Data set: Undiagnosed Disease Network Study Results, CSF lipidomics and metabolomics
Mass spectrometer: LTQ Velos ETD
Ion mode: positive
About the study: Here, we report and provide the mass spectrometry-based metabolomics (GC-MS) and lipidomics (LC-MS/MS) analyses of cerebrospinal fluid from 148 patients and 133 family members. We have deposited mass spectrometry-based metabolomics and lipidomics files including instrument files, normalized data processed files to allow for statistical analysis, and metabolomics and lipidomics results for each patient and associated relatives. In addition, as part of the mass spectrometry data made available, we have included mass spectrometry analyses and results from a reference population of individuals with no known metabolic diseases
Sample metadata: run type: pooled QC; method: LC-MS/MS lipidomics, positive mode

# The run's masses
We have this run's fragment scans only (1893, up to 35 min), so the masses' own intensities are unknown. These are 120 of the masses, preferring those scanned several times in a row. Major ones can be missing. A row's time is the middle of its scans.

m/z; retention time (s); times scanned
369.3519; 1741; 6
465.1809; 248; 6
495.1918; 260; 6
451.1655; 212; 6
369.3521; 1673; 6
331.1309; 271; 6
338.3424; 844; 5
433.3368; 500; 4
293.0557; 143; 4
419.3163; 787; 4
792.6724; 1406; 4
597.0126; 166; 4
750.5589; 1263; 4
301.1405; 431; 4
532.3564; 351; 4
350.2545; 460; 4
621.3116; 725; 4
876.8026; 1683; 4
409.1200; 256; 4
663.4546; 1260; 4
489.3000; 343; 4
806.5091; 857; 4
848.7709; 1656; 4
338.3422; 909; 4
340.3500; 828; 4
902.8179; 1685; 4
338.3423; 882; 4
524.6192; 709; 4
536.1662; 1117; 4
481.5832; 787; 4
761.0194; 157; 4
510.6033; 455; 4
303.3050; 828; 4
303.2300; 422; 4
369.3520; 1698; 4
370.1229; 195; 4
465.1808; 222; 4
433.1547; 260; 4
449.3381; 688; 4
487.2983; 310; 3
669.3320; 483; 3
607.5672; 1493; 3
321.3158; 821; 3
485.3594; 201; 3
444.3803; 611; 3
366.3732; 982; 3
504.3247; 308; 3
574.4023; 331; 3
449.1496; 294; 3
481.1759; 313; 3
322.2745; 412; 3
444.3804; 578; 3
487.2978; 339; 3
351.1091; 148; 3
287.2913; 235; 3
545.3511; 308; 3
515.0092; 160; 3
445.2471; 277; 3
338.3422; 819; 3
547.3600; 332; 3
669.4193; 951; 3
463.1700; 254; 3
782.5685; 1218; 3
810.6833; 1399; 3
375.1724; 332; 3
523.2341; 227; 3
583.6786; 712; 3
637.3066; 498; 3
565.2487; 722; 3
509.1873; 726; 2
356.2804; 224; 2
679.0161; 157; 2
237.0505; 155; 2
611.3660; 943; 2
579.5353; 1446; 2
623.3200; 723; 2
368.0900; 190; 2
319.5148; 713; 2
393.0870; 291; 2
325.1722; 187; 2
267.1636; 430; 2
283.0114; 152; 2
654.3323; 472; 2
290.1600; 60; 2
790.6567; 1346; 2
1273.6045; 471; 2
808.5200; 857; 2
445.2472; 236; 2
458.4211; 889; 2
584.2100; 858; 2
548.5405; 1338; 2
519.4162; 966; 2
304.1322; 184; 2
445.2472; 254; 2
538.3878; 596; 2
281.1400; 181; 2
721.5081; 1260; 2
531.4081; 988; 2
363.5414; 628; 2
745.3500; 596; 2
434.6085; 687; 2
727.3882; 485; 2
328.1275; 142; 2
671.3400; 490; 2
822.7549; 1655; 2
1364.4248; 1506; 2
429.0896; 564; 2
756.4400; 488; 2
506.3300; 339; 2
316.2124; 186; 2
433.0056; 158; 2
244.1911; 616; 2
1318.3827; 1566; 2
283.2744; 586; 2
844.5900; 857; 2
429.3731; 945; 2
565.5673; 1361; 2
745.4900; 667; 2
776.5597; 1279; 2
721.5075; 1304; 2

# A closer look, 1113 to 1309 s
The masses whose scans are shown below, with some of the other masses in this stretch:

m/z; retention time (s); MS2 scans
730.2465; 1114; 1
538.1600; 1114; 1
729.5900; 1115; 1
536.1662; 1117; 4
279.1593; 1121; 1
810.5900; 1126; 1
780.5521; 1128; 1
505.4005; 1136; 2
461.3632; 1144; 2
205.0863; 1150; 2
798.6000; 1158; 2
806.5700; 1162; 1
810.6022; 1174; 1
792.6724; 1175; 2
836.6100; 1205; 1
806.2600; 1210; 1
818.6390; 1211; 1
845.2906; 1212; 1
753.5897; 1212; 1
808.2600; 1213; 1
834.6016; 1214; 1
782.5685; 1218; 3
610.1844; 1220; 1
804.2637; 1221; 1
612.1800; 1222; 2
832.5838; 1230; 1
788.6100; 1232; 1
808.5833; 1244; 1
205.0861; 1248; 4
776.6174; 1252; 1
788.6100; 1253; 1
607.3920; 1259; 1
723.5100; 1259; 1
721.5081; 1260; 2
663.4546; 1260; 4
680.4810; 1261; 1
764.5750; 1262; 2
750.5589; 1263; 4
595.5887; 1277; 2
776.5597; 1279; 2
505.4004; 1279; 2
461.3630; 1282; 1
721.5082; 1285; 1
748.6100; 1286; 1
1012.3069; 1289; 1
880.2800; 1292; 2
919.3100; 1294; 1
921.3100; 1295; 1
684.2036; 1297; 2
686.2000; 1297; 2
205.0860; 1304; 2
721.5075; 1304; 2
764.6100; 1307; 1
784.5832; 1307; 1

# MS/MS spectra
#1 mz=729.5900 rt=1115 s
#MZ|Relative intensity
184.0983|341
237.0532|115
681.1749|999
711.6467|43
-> Tentative composition C41H82N2O6P+. This scan alone may not settle the call. Some main peaks are unassigned, so the spectrum may be mixed.

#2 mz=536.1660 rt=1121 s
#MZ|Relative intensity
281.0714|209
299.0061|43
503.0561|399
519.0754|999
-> Likely siloxane background ion. This scan alone may not settle the call. Confidence 0.93.

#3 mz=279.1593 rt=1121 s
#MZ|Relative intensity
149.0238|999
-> C16H23O4+; most likely C16H22O4 as [M+H]+. No structure assigned. Confidence 0.82. Likely class: Benzene and substituted derivatives. This scan alone may not settle the call.
Peak formulas, by exact mass:
149.0238 = C8H5O3+ loss of C8H18O

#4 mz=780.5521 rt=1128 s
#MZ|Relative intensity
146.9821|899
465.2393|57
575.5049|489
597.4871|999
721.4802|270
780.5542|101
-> C42H80NNaO8P+; most likely C42H80NO8P as [M+Na]+. No structure assigned. Confidence 0.83. Likely class: Glycerophospholipids.
Peak formulas, by exact mass:
780.5542 = precursor
721.4802 = C39H71NaO8P+ loss of C3H9N
575.5049 = C37H67O4+
465.2393 = C23H39NaO6P+
146.9821 = C2H5NaO4P+

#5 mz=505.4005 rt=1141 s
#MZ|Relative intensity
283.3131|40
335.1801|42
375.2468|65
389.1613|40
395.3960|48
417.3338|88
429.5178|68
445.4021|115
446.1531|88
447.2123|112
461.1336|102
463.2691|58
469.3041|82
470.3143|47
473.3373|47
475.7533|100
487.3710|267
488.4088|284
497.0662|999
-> Tentative composition C30H53N2O4+. This scan alone may not settle the call. Some main peaks are unassigned, so the spectrum may be mixed.

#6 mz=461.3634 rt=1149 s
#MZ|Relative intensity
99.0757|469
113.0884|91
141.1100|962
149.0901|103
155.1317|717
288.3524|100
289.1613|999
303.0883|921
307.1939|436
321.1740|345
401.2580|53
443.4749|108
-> Tentative composition C29H49O4+. This scan alone may not settle the call. Some main peaks are unassigned, so the spectrum may be mixed.

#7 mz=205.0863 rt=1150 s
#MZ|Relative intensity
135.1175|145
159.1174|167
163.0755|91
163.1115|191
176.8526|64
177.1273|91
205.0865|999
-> Tentative composition C12H13O3+. This scan alone may not settle the call.

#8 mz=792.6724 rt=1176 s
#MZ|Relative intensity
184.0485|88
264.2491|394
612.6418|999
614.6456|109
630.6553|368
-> The ion is C48H90NO7+. This scan alone may not settle the call.

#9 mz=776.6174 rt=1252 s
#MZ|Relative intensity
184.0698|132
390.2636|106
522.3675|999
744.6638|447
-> Probably PC 35:0, C43H86NO8P, as [M+H]+. This scan alone may not settle the call. Confidence 0.70.
Peak formulas, by exact mass:
390.2636 = C23H36NO4+

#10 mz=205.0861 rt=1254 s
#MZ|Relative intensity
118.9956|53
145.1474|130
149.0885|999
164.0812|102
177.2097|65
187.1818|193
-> The ion is C12H13O3+. This scan alone may not settle the call. Some main peaks are unassigned, so the spectrum may be mixed.

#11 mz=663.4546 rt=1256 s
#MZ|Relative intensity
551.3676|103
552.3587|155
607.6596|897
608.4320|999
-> The ion is C42H64O4P+. This scan alone may not settle the call.

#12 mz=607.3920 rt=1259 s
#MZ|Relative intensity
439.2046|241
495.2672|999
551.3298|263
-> C38H56O4P+; most likely C38H55O4P as [M+H]+. No structure assigned. Confidence 0.88. Likely class: Organic phosphoric acids and derivatives.
Chance of each structure for C38H55O4P [M+H]+:
16% CC(C)(C)c1ccc(OP(=O)(Oc2ccc(C(C)(C)C)cc2C(C)(C)C)Oc2ccc(C(C)(C)C)cc2C(C)(C)C)cc1 (in silico)
4% (2-tert-butylphenyl) bis(2,4-ditert-butylphenyl) phosphate, CC(C)(C)c1ccc(OP(=O)(Oc2ccccc2C(C)(C)C)Oc2ccc(C(C)(C)C)cc2C(C)(C)C)c(C(C)(C)C)c1
80% something else
Peak formulas, by exact mass:
551.3298 = C34H48O4P+ loss of C4H8
495.2672 = C30H40O4P+ loss of C8H16
439.2046 = C26H32O4P+ loss of C12H24

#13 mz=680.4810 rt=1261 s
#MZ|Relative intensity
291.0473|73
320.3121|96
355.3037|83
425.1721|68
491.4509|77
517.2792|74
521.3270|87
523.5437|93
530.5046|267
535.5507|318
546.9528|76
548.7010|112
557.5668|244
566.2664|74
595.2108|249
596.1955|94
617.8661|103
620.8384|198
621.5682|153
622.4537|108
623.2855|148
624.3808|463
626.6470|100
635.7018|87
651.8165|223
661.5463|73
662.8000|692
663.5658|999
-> Tentative composition C42H67NO4P+. Another ion of the same compound would help confirm this. Some main peaks are unassigned, so the spectrum may be mixed.

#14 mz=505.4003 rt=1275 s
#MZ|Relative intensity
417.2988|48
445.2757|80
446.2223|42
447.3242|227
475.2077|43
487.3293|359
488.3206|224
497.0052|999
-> Tentative composition C30H53N2O4+. This scan alone may not settle the call. Some main peaks are unassigned, so the spectrum may be mixed.

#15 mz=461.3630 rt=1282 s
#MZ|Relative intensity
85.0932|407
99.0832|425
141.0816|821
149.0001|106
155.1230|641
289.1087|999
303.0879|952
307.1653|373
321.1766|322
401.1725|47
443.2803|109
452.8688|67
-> The ion is C29H49O4+. This scan alone may not settle the call. Some main peaks are unassigned, so the spectrum may be mixed.

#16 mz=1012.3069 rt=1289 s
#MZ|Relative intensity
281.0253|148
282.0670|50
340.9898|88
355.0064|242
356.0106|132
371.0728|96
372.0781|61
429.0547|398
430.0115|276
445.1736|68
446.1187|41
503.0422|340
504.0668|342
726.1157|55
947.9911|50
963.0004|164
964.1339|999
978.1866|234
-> Likely siloxane background ion. This scan alone may not settle the call. Confidence 0.93.

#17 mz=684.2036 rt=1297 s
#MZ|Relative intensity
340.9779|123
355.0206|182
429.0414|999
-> Likely siloxane background ion. This scan alone may not settle the call. Confidence 0.93.

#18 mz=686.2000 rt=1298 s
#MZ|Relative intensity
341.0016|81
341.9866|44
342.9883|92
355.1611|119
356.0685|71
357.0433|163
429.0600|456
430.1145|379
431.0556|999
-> Likely siloxane background ion. This scan alone may not settle the call. Confidence 0.93.

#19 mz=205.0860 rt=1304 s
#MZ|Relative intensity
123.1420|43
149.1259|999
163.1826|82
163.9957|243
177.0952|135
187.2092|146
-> Tentative composition C12H13O3+. This scan alone may not settle the call. Some main peaks are unassigned, so the spectrum may be mixed.

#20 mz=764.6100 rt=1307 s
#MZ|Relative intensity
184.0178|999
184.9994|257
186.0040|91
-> Tentative composition C42H85NO8P+. The selected precursor is its M+2 isotope peak.

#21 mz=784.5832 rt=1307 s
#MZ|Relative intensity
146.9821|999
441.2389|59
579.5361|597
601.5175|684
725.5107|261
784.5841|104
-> Tentative composition C42H84NNaO8P+. Confidence 0.63.
Peak formulas, by exact mass:
784.5841 = precursor
725.5107 = C39H75NaO8P+ loss of C3H9N
601.5175 = C37H70NaO4+ loss of C5H14NO4P
579.5361 = C37H71O4+
441.2389 = C21H39NaO6P+
146.9821 = C2H5NaO4P+

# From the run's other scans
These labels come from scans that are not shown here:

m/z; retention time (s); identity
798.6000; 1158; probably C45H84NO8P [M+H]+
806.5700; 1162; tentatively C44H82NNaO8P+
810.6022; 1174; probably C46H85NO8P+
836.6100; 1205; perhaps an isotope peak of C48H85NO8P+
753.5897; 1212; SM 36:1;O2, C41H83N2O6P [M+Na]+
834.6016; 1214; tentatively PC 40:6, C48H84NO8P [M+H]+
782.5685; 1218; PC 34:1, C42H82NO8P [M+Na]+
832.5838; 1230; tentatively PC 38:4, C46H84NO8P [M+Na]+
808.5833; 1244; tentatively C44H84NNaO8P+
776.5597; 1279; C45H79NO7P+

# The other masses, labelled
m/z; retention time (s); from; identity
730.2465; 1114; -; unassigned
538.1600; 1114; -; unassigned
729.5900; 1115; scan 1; tentatively C41H82N2O6P+ (the spectrum may be mixed)
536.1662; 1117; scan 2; probably a siloxane background ion
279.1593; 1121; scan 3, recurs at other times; probably C16H22O4 [M+H]+ (perhaps background, or a peak's tail)
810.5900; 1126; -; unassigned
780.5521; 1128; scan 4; probably C42H80NO8P [M+Na]+
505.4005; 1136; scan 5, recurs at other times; tentatively C30H53N2O4+ (the spectrum may be mixed) (perhaps background, or a peak's tail)
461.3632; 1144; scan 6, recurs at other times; tentatively C29H49O4+ (the spectrum may be mixed) (perhaps background, or a peak's tail)
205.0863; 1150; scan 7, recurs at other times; tentatively C12H13O3+ (perhaps background, or a peak's tail)
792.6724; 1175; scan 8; probably C48H90NO7+
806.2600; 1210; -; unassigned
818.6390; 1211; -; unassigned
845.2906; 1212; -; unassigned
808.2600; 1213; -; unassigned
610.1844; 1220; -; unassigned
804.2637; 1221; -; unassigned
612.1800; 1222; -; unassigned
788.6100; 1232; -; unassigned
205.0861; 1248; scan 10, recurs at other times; probably C12H13O3+ (the spectrum may be mixed) (perhaps background, or a peak's tail)
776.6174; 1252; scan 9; likely PC 35:0, C43H86NO8P [M+H]+
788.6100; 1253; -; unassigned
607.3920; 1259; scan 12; probably C38H55O4P [M+H]+
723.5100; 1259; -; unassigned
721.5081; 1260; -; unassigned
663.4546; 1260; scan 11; probably C42H64O4P+
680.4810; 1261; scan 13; tentatively C42H67NO4P+ (the spectrum may be mixed)
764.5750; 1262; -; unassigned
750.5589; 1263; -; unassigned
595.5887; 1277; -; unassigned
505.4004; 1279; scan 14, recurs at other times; tentatively C30H53N2O4+ (the spectrum may be mixed) (perhaps background, or a peak's tail)
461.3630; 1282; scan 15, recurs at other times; probably C29H49O4+ (the spectrum may be mixed) (perhaps background, or a peak's tail)
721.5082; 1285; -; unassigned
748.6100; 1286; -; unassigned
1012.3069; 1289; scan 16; probably a siloxane background ion
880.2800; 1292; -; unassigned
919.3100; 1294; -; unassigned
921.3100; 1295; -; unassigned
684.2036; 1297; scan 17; probably a siloxane background ion
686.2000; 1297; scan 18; probably a siloxane background ion
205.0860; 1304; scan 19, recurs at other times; tentatively C12H13O3+ (the spectrum may be mixed) (perhaps background, or a peak's tail)
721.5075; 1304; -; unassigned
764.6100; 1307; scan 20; perhaps an isotope peak of C42H85NO8P+
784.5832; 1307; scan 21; tentatively C42H84NNaO8P+